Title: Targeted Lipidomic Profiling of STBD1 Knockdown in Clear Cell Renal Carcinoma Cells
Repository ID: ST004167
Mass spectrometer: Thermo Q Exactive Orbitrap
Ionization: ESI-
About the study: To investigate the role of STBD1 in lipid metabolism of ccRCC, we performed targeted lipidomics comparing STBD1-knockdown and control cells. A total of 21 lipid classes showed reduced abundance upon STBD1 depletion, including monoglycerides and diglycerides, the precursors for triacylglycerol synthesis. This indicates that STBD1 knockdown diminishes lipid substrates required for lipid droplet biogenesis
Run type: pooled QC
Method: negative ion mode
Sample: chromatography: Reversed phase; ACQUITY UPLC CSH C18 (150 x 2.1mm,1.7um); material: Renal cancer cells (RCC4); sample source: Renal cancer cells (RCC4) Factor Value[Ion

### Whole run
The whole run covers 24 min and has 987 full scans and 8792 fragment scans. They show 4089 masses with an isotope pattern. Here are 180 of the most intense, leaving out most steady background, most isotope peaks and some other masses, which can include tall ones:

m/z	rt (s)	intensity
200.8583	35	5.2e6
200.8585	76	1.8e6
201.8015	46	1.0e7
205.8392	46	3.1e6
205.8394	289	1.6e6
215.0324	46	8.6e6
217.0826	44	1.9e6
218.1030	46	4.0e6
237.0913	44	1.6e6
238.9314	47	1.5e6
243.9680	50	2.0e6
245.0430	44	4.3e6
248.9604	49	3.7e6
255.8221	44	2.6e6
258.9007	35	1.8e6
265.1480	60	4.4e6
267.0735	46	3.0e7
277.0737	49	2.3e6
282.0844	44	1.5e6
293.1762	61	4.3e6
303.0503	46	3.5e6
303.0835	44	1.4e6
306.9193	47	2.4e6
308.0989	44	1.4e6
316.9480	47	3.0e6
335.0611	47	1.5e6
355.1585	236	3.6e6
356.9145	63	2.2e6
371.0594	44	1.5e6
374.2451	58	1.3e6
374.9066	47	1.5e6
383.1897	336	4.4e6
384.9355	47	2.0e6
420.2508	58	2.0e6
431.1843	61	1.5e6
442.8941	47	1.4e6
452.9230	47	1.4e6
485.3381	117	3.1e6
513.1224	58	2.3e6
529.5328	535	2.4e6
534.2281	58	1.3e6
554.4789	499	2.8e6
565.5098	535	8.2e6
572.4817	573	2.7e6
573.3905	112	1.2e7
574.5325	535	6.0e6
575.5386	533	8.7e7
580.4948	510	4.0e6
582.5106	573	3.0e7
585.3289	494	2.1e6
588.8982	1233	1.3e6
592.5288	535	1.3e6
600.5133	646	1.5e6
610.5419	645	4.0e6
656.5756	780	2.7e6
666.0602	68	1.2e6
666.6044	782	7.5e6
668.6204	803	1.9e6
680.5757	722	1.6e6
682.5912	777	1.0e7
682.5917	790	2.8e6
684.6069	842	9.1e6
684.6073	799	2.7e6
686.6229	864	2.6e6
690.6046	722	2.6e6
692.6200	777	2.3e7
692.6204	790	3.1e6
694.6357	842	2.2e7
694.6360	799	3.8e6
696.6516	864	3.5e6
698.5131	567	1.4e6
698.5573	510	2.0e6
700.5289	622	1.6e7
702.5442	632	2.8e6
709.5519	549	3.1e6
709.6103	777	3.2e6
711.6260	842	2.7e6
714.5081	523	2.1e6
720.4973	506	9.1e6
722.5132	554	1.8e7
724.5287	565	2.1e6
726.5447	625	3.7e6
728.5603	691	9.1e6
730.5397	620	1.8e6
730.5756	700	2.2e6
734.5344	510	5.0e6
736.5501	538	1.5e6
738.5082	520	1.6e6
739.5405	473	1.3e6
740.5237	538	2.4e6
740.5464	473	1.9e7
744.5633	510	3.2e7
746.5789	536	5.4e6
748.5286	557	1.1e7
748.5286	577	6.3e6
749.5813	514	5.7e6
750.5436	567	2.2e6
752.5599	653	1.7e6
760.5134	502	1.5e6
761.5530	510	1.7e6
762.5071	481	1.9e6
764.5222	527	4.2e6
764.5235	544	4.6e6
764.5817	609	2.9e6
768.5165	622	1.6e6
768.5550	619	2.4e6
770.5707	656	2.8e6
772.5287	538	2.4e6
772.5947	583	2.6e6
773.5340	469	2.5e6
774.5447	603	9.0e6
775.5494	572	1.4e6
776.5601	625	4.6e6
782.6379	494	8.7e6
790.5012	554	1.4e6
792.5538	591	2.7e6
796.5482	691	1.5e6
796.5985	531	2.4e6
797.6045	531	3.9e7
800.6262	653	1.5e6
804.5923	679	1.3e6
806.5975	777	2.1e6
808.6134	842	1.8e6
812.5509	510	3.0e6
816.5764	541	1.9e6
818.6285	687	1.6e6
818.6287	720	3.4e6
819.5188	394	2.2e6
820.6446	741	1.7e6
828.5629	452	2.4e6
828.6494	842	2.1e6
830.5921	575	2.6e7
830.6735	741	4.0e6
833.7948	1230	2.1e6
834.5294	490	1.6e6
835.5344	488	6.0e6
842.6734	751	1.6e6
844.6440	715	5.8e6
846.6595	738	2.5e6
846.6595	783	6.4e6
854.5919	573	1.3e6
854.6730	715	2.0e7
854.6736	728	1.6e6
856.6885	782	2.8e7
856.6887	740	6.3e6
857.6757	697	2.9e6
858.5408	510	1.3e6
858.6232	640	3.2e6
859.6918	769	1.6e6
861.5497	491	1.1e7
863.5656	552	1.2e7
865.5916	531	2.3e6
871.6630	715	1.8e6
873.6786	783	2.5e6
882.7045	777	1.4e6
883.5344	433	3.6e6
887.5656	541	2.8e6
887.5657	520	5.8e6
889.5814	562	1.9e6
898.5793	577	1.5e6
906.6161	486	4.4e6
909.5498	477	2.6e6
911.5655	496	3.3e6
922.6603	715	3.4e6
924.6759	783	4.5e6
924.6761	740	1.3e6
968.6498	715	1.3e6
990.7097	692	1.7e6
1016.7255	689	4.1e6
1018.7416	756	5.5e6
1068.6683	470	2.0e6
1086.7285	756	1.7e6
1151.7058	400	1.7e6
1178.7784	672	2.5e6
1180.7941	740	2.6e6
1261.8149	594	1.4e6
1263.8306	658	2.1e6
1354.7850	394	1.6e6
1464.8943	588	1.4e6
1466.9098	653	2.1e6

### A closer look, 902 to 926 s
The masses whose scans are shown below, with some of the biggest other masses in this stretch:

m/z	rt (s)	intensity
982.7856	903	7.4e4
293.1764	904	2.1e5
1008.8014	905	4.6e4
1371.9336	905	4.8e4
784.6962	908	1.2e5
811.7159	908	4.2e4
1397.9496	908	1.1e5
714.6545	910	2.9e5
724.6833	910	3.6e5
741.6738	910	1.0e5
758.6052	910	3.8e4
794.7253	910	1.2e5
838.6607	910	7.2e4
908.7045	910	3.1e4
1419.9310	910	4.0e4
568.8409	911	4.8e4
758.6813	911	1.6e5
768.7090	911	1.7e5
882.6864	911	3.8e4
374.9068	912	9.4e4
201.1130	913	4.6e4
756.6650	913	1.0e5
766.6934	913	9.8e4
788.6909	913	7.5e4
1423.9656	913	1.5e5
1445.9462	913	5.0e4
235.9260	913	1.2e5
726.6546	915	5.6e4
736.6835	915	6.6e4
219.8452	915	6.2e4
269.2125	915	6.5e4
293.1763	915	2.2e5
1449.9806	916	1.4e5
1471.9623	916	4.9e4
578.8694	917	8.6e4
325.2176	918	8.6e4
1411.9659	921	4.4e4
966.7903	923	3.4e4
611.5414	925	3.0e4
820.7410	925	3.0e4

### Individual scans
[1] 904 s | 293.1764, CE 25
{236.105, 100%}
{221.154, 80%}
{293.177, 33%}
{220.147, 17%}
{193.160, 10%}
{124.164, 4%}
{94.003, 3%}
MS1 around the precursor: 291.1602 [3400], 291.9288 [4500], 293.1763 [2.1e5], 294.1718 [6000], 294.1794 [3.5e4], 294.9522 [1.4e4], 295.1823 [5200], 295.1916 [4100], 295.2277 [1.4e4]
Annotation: C17H25O4-; most likely C17H26O4 as [M-H]-. No structure assigned. Estimated probability 0.98.
Ranked candidates for C17H26O4 [M-H]-: CC(C)(C)C1=CC(O)(CCC(=O)O)C=C(C(C)(C)C)C1=O 37%; CCOC(=O)C1=CC(O)(C(C)(C)C)C(=O)C(C(C)(C)C)=C1 4%; (3,5-ditert-butyl-4-hydroxyphenyl) 3-hydroxypropanoate, CC(C)(C)c1cc(OC(=O)CCO)cc(C(C)(C)C)c1O 4%; other 55%
Peak assignments: 293.177 = C17H25O4- (precursor); 236.105 = C13H16O4-•; 221.154 = C14H21O2- (C3H4O2 lost); 220.147 = C14H20O2-•; 193.160 = C13H21O- (C4H4O3 lost)

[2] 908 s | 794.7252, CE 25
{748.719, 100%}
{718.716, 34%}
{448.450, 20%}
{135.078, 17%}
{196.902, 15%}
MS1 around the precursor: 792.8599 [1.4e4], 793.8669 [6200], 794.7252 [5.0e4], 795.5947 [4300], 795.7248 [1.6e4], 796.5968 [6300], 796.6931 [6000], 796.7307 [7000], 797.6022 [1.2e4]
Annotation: The ion is C49H96NO6-. Estimated probability 0.91.
Peak assignments: 748.719 = C48H94NO4- (CH2O2 lost)

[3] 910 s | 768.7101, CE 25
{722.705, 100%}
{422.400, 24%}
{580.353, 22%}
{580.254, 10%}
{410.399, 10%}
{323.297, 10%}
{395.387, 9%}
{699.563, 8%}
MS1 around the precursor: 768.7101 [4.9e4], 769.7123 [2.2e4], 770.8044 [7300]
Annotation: The ion is C47H94NO6-. Estimated probability 1.00. Class: Sphingolipids.
Peak assignments: 722.705 = C46H92NO4- (CH2O2 lost); 422.400 = C27H52NO2-; 410.399 = C26H52NO2-

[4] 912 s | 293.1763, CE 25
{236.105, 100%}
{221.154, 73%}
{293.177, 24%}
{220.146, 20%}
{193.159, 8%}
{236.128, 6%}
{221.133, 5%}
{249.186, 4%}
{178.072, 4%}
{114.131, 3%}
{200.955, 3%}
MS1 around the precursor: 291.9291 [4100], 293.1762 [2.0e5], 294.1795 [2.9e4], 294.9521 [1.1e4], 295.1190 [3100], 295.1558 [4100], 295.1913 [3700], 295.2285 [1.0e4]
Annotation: The ion is C17H25O4-. Estimated probability 1.00.
Peak assignments: 293.177 = C17H25O4- (precursor); 249.186 = C16H25O2- (CO2 lost); 236.105 = C13H16O4-•; 221.154 = C14H21O2- (C3H4O2 lost); 221.133 = C17H17-; 220.146 = C14H20O2-•; 193.159 = C13H21O- (C4H4O3 lost)

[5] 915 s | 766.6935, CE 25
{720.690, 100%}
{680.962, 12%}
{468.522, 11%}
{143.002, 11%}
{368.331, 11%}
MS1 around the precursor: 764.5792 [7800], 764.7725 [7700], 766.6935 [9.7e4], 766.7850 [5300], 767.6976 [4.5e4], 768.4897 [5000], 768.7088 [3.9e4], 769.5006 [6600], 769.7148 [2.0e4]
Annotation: The ion is C47H92NO6-.

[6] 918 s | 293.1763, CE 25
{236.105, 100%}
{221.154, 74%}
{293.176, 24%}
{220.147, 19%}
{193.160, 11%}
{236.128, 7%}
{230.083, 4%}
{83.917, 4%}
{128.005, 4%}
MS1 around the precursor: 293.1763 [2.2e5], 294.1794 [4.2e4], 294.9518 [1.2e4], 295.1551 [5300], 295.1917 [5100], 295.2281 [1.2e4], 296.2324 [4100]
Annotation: C17H25O4-; most likely C17H26O4 as [M-H]-. No structure assigned. Estimated probability 0.97.
Ranked candidates for C17H26O4 [M-H]-: CC(C)(C)C1=CC(O)(CCC(=O)O)C=C(C(C)(C)C)C1=O 36%; CCOC(=O)C1=CC(O)(C(C)(C)C)C(=O)C(C(C)(C)C)=C1 4%; (3,5-ditert-butyl-4-hydroxyphenyl) 3-hydroxypropanoate, CC(C)(C)c1cc(OC(=O)CCO)cc(C(C)(C)C)c1O 4%; other 56%
Peak assignments: 293.176 = C17H25O4- (precursor); 236.105 = C13H16O4-•; 221.154 = C14H21O2- (C3H4O2 lost); 220.147 = C14H20O2-•; 193.160 = C13H21O- (C4H4O3 lost)

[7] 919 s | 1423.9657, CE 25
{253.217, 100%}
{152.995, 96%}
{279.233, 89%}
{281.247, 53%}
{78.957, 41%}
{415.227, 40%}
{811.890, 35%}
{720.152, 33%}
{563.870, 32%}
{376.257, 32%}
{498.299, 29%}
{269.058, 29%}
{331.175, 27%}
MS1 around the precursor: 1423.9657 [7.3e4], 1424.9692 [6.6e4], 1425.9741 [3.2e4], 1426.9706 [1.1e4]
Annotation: C79H141O17P2-; most likely C79H142O17P2 as [M-H]-. No structure assigned. Estimated probability 0.77. Class: Glycerophospholipids.
Peak assignments: 498.299 = C30H42O6-•; 279.233 = C18H31O2-; 269.058 = C12H14O5P-; 253.217 = C16H29O2-; 152.995 = C3H6O5P-

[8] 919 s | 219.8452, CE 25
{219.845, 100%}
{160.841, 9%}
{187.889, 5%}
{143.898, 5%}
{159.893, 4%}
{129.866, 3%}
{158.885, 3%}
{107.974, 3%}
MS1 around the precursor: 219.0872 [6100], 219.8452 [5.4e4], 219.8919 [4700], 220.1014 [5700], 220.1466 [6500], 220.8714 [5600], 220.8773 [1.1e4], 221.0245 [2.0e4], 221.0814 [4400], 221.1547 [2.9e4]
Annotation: Reads as inorganic or metal-containing ion. Estimated probability 0.80.

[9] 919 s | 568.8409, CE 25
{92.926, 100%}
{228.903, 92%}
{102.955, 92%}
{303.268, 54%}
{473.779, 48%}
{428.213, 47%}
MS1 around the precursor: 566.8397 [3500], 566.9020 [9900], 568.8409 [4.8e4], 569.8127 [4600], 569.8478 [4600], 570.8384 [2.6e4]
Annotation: Reads as inorganic or metal-containing ion. This scan alone may not settle the call. Estimated probability 0.78.

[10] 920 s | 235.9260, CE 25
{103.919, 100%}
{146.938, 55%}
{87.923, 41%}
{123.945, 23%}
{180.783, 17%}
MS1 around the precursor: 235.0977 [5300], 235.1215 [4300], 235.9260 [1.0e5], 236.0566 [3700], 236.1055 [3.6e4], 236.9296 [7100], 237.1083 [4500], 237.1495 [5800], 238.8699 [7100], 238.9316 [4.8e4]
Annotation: Reads as inorganic or metal-containing ion. Estimated probability 0.65.

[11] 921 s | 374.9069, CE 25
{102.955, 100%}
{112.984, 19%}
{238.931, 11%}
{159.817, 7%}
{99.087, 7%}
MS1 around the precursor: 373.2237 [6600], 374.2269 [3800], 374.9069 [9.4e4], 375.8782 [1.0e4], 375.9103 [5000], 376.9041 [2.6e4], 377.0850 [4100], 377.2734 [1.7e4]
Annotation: Likely salt cluster ion: C5H5O10ClNa5-. This scan alone may not settle the call. Estimated probability 0.95.

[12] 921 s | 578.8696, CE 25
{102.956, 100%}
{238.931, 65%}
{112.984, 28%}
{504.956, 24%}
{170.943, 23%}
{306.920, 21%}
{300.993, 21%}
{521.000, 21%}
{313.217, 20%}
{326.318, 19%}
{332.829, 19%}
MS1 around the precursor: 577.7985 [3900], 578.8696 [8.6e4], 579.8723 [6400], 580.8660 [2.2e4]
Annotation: Reads as inorganic or metal-containing ion. Estimated probability 0.80.

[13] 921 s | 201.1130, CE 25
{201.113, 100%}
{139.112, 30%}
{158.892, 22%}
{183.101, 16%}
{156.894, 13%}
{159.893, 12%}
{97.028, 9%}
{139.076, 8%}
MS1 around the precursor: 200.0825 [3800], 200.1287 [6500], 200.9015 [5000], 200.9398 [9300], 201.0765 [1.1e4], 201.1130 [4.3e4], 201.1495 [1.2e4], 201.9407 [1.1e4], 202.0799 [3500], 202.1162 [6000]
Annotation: Best ion formula, uncertain: C10H17O4-. This scan alone may not settle the call.

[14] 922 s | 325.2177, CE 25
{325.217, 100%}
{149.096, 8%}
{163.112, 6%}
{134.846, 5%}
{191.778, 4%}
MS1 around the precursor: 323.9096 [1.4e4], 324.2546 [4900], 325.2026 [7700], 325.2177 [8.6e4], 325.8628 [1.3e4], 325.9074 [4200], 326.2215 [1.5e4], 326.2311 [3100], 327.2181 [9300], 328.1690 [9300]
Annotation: Best ion formula, uncertain: C22H29O2-. Estimated probability 0.88.
Peak assignments: 325.217 = C22H29O2- (precursor); 163.112 = C11H15O- (C11H14O lost); 149.096 = C10H13O- (C12H16O lost)

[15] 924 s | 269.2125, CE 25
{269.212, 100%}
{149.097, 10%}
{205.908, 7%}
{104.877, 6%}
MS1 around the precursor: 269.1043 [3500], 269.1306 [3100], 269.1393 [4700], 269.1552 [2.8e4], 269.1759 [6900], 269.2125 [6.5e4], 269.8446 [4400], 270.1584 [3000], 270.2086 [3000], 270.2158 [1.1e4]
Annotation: Best ion formula, uncertain: C16H29O3-. This scan alone may not settle the call.

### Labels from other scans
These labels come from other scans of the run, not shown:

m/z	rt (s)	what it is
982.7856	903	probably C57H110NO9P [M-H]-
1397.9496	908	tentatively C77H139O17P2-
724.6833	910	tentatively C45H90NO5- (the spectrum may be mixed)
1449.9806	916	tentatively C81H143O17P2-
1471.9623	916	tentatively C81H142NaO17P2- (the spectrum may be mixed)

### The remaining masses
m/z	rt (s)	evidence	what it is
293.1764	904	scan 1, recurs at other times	probably C17H26O4 [M-H]- (perhaps background, or a peak's tail)
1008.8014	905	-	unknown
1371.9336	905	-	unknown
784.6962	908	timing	probably [M+Cl]- of the molecule that gives 794.7253 (C48H95NO4)
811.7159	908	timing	probably [M+NO3]- of the molecule that gives 794.7253 (C48H95NO4)
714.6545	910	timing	probably [M+Cl]- of the molecule that gives 724.6833 (tentatively C44H89NO3)
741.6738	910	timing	probably [M+NO3]- of the molecule that gives 724.6833 (tentatively C44H89NO3)
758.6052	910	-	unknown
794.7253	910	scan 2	C49H96NO6-, which with 784.6962 and 811.7159 fits [M+HCOO]- of C48H95NO4
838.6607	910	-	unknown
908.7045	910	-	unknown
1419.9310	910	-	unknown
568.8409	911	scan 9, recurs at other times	probably an inorganic or metal-containing ion (perhaps background, or a peak's tail)
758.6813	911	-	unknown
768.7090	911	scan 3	C47H94NO6-
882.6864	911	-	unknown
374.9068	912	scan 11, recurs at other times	probably a salt cluster ion (perhaps background, or a peak's tail)
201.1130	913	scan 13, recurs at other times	tentatively C10H17O4- (perhaps background, or a peak's tail)
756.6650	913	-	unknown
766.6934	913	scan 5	probably C47H92NO6-
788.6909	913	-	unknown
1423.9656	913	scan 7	probably C79H142O17P2 [M-H]-
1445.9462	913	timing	probably [M+Na-2H]- of the molecule that gives 1423.9656 (C79H142O17P2)
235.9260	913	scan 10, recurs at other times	probably an inorganic or metal-containing ion (perhaps background, or a peak's tail)
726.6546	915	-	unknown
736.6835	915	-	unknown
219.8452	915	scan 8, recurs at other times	probably an inorganic or metal-containing ion (perhaps background, or a peak's tail)
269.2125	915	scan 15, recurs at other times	tentatively C16H29O3- (perhaps background, or a peak's tail)
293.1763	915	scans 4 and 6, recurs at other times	probably C17H26O4 [M-H]- (perhaps background, or a peak's tail)
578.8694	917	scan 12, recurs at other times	probably an inorganic or metal-containing ion (perhaps background, or a peak's tail)
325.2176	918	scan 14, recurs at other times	tentatively C22H29O2- (perhaps background, or a peak's tail)
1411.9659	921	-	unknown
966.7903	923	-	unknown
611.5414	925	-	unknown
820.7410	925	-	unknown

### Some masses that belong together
- At 910 s, 3 masses probably come from one molecule, C48H95NO4: 794.7253 [M+HCOO]-, 784.6962 [M+Cl]- and 811.7159 [M+NO3]-.
- At 910 s, 3 masses probably come from one molecule, C44H89NO3: 724.6833 [M+HCOO]-, 714.6545 [M+Cl]- and 741.6738 [M+NO3]-.
- At 913 s, 2 masses probably come from one molecule, C79H142O17P2: 1423.9656 [M-H]- and 1445.9462 [M+Na-2H]-.